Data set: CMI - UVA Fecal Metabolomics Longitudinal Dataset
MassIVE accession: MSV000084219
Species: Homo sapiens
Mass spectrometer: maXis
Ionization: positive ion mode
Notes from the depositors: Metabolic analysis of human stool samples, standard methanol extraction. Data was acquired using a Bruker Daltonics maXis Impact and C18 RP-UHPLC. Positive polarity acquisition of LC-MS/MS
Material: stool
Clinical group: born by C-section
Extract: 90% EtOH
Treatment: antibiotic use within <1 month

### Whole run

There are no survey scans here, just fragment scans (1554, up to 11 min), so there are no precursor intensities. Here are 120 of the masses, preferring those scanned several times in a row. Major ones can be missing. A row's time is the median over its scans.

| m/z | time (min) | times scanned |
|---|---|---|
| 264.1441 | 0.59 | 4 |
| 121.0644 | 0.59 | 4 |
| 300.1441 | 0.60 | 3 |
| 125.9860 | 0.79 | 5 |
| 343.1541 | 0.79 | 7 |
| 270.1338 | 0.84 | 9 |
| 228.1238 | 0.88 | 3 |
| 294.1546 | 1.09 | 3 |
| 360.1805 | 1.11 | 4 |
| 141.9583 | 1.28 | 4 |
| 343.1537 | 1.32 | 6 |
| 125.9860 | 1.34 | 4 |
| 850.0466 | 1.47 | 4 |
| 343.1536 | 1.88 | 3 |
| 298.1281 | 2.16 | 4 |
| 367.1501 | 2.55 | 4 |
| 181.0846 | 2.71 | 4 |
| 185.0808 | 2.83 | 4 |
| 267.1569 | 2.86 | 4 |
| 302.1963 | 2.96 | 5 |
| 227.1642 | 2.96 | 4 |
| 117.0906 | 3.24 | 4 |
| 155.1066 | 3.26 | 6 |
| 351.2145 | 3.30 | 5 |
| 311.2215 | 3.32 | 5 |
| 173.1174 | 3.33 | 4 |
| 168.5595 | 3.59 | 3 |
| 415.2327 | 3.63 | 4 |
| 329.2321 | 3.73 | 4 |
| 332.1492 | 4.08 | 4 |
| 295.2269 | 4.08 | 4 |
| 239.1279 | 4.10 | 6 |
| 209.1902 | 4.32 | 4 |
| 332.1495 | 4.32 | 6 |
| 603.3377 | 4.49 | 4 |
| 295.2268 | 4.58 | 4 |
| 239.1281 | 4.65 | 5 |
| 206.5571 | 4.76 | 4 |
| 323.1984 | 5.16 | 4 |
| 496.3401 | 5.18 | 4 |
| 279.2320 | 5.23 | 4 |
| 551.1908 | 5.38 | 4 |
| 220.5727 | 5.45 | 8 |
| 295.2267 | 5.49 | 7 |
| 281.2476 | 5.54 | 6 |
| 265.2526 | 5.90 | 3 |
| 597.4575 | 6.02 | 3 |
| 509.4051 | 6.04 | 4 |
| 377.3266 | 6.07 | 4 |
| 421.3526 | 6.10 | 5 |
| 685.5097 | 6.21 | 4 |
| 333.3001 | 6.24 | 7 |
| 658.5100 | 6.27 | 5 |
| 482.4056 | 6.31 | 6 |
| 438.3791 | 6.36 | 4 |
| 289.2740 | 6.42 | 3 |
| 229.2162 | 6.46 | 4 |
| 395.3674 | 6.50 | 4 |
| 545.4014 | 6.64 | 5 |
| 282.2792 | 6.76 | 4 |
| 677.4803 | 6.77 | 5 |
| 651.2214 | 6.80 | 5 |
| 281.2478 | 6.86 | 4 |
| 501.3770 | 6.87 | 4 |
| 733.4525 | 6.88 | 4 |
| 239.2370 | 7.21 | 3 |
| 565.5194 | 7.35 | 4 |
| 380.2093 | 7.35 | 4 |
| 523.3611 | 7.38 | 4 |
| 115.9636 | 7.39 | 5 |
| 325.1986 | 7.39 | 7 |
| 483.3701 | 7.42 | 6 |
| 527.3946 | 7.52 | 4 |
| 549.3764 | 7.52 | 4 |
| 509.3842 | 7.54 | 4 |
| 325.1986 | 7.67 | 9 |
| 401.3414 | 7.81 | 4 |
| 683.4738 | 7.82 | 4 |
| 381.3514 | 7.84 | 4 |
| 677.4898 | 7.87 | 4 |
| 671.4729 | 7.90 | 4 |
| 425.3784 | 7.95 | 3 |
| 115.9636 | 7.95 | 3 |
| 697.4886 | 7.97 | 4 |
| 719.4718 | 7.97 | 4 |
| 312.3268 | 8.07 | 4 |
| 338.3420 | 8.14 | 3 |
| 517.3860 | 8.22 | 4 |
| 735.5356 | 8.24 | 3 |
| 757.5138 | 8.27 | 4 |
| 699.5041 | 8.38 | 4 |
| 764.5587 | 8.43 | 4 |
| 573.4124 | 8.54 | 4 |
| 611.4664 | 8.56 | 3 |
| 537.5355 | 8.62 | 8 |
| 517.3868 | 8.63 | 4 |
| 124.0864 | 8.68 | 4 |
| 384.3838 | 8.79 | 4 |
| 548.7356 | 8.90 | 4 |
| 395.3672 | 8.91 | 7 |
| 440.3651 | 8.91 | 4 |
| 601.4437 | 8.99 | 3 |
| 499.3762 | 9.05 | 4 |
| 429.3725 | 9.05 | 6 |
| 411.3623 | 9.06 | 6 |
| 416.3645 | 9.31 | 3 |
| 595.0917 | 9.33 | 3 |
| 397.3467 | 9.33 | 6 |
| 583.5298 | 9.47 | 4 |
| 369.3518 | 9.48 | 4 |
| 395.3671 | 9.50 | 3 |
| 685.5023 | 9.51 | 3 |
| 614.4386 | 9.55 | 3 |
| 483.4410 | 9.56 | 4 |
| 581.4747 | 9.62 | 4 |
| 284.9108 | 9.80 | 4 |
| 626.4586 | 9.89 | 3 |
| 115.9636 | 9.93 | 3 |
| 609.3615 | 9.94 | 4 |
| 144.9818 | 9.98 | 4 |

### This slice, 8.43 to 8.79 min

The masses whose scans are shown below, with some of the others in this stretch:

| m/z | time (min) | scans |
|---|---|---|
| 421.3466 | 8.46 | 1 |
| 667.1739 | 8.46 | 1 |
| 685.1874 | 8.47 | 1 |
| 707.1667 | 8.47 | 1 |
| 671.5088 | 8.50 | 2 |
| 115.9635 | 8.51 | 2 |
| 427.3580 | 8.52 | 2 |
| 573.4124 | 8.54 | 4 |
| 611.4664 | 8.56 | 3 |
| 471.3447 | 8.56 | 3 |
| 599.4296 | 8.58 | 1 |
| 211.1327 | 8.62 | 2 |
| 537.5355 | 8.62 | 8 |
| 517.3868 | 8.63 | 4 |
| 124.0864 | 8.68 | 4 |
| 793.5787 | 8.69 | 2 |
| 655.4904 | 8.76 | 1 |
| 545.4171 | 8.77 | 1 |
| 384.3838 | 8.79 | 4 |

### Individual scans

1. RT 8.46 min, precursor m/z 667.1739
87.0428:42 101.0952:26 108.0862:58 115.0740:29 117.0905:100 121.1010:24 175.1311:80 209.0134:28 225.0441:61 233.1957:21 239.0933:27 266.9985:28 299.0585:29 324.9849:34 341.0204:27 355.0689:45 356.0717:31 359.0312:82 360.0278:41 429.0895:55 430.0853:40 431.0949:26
Likely siloxane background ion. A better scan would help confirm this. (p = 0.93)

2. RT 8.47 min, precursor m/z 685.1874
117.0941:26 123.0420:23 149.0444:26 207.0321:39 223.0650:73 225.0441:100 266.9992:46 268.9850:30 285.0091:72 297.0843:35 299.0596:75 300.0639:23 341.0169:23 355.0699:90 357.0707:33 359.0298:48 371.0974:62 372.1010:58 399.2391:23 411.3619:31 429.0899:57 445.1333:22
By mass alone: 149.0444 C5H9O5+. Formula: undetermined. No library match.

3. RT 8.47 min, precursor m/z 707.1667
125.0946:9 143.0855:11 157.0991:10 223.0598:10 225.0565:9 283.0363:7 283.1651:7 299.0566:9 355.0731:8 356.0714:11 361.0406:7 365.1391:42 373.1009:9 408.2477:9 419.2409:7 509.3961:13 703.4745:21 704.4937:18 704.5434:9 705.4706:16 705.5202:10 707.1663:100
By mass alone: 143.0855 C11H11+. Formula: undetermined. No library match.

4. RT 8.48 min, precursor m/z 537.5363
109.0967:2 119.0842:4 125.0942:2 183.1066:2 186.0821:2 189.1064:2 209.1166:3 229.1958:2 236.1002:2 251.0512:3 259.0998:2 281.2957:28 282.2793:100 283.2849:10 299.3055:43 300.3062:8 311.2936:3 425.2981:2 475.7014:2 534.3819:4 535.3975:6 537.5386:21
Tentatively N-[2-(hexadecanoylamino)ethyl]hexadecanamide, CCCCCCCCCCCCCCCC(=O)NCCNC(=O)CCCCCCCCCCCCCCC or a related isomer (C34H68N2O2, [M+H]+). (p = 0.65).
Fragment ions: 537.5386: precursor; 299.3055: C18H39N2O+; 282.2793: C18H36NO+

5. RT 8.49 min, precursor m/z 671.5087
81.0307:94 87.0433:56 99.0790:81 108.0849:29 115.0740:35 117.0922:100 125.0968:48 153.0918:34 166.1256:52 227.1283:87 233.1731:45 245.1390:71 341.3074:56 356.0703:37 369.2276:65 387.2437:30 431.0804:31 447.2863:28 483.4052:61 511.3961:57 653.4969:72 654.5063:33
Tentative composition C35H73N2NaO6P+. Another ion of the same compound would help confirm this.

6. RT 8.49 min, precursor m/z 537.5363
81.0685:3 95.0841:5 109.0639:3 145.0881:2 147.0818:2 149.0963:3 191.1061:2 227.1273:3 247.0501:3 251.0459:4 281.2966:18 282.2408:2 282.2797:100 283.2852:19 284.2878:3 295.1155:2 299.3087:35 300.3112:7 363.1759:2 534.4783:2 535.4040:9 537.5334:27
The ion is C34H69N2O2+. A better scan would help confirm this.

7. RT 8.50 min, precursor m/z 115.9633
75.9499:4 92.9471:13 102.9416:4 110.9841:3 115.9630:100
Likely inorganic or metal-containing ion. (p = 0.65)

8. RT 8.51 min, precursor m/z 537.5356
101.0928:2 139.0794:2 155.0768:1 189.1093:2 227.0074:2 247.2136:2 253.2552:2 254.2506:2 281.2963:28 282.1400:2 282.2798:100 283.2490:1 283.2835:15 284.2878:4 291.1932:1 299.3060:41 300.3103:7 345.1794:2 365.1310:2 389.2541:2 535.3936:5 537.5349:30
The ion is C34H69N2O2+. A better scan would help confirm this.

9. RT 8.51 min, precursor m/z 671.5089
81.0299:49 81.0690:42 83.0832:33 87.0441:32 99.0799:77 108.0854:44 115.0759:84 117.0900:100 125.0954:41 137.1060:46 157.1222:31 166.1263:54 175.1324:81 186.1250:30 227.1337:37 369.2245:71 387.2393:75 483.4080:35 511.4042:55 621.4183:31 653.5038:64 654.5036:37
Tentative composition C38H71O9+.

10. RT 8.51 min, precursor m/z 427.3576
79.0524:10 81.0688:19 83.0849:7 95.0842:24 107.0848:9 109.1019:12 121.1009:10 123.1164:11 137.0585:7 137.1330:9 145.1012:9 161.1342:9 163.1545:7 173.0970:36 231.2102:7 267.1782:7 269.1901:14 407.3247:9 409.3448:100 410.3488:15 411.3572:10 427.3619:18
The ion is C29H47O2+. (p = 0.91).
Possible structures for C29H46O2 [M+H]+ (probability): CC(C)=CCCC(C)C1CCC2C3=C(CCC21C)C1(C)CCC(O)C(C)(C=O)C1CC3: 0.20; zymosterol intermediate 1c, CC(=O)C1C(O)CCC2(C)C3=C(CCC12)C1CCC(C(C)CCC=C(C)C)C1(C)CC3: 0.03; none of these: 0.77
Fragment ions: 409.3448: C29H45O+; 269.1901: C19H25O+; 231.2102: C17H27+; 145.1012: C11H13+; 137.1330: C10H17+; 137.0585: C8H9O2+; 123.1164: C9H15+; 121.1009: C9H13+; 107.0848: C8H11+; 83.0849: C6H11+; 81.0688: C6H9+

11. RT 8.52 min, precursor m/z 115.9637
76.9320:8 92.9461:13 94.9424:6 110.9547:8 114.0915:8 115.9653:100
Likely inorganic or metal-containing ion. (p = 0.65)

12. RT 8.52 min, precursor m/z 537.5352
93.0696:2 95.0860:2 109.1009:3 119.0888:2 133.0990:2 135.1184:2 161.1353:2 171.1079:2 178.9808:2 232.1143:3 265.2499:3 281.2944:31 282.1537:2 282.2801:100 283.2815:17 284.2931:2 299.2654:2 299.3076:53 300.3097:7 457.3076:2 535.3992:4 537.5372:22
The ion is C34H69N2O2+. A better scan would help confirm this.

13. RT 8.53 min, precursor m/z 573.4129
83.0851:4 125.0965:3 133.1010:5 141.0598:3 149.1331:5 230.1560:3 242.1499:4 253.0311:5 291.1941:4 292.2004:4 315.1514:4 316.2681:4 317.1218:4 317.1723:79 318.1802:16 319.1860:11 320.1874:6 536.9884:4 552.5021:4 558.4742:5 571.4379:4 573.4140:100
Tentative composition C33H58NaO6+. A better scan would help confirm this. (p = 0.68).
Fragment ions: 573.4140: precursor; 319.1860: C17H28NaO4+; 318.1802: C17H27NaO4+•; 317.1723: C17H26NaO4+; 291.1941: C18H27O3+; 133.1010: C10H13+; 125.0965: C8H13O+; 83.0851: C6H11+

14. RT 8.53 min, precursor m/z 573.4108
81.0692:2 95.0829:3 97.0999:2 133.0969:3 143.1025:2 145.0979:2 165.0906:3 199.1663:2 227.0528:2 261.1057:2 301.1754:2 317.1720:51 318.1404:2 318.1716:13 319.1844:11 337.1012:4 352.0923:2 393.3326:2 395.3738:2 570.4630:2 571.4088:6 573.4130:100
Tentative composition C33H58NaO6+. A better scan would help confirm this. (p = 0.68).
Fragment ions: 393.3326: C23H46NaO3+; 317.1720: C17H26NaO4+; 165.0906: C10H13O2+

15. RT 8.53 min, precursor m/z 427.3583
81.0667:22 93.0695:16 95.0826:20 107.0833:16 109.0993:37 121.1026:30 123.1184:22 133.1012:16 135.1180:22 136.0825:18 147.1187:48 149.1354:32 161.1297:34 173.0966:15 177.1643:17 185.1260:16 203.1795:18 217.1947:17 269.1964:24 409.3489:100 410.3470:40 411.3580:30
The ion is C29H47O2+. A better scan would help confirm this. Much of the strong signal is not assigned to this ion.

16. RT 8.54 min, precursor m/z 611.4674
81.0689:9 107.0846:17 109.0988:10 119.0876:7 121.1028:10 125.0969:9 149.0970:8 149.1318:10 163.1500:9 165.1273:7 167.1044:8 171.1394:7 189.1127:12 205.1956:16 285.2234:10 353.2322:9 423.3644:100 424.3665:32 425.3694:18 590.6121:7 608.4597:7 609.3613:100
The ion is C39H63O5+. A better scan would help confirm this.

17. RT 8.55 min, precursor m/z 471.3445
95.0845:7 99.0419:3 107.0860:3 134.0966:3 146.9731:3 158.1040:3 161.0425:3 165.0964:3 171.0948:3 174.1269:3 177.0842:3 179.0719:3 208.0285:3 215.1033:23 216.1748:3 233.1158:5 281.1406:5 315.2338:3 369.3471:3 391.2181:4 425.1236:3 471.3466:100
By mass alone: 174.1269 C12H16N+, 134.0966 C9H12N+. Formula: undetermined. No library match.

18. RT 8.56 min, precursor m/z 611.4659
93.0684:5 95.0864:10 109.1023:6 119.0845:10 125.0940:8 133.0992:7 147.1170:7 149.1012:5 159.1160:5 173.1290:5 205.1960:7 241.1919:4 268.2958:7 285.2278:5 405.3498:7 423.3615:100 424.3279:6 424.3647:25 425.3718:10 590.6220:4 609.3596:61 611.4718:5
Tentative composition C39H63O5+. (p = 0.61).
Fragment ions: 611.4718: precursor; 423.3615: C30H47O+; 405.3498: C30H45+; 159.1160: C12H15+; 147.1170: C11H15+; 119.0845: C9H11+

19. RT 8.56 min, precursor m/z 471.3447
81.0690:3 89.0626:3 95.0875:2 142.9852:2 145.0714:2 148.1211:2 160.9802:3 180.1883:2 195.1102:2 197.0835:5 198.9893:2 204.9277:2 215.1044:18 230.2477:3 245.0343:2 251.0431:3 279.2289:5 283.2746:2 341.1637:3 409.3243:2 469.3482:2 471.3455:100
Tentative composition C28H48NaO4+.

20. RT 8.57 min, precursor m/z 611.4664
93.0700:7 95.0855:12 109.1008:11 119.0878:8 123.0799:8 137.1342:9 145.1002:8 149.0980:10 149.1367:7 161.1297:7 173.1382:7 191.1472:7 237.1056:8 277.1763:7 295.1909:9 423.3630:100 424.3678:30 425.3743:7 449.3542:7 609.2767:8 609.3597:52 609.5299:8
Tentative composition C39H63O5+.

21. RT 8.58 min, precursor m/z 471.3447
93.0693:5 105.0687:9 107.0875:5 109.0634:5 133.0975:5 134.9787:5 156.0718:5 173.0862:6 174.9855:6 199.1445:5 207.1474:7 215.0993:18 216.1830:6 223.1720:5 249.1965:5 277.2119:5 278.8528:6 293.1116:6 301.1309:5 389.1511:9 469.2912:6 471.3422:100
Tentative composition C28H48NaO4+.

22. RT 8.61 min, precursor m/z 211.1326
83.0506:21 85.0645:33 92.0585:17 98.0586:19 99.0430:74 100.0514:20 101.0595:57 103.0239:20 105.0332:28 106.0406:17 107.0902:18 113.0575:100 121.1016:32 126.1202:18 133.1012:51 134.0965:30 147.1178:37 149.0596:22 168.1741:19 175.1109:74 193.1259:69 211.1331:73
The ion is C12H19O3+.

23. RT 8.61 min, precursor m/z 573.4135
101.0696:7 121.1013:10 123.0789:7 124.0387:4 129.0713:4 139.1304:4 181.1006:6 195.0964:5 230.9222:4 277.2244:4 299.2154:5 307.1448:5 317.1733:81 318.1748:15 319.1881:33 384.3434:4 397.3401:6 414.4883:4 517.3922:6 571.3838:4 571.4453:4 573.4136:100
Tentative composition C33H58NaO6+. A better scan would help confirm this.

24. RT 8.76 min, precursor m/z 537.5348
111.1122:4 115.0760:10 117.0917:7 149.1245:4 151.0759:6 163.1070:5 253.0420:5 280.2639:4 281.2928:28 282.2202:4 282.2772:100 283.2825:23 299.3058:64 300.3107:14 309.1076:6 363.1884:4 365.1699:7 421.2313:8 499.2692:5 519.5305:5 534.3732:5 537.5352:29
Tentative composition C34H69N2O2+. A better scan would help confirm this.

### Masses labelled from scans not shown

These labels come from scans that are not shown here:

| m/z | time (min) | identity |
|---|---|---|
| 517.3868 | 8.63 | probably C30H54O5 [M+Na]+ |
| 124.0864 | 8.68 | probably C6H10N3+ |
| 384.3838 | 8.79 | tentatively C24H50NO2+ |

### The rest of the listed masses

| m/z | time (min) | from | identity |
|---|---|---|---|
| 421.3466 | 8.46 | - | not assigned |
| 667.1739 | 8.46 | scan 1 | probably a siloxane background ion |
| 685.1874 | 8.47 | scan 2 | not assigned |
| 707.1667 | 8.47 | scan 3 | not assigned |
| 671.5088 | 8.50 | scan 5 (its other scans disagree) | tentatively C35H73N2NaO6P+ |
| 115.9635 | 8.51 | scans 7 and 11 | probably an inorganic or metal-containing ion |
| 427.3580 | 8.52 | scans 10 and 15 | C29H47O2+ |
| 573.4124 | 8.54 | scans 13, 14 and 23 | tentatively C33H58NaO6+ |
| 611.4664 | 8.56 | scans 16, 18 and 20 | probably C39H63O5+ |
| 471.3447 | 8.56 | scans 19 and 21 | tentatively C28H48NaO4+ |
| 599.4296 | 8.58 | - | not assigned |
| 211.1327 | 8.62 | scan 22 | probably C12H19O3+ |
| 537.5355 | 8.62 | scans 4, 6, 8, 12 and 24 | tentatively N-[2-(hexadecanoylamino)ethyl]hexadecanamide or an isomer, C34H68N2O2 [M+H]+, usually a lab contaminant |
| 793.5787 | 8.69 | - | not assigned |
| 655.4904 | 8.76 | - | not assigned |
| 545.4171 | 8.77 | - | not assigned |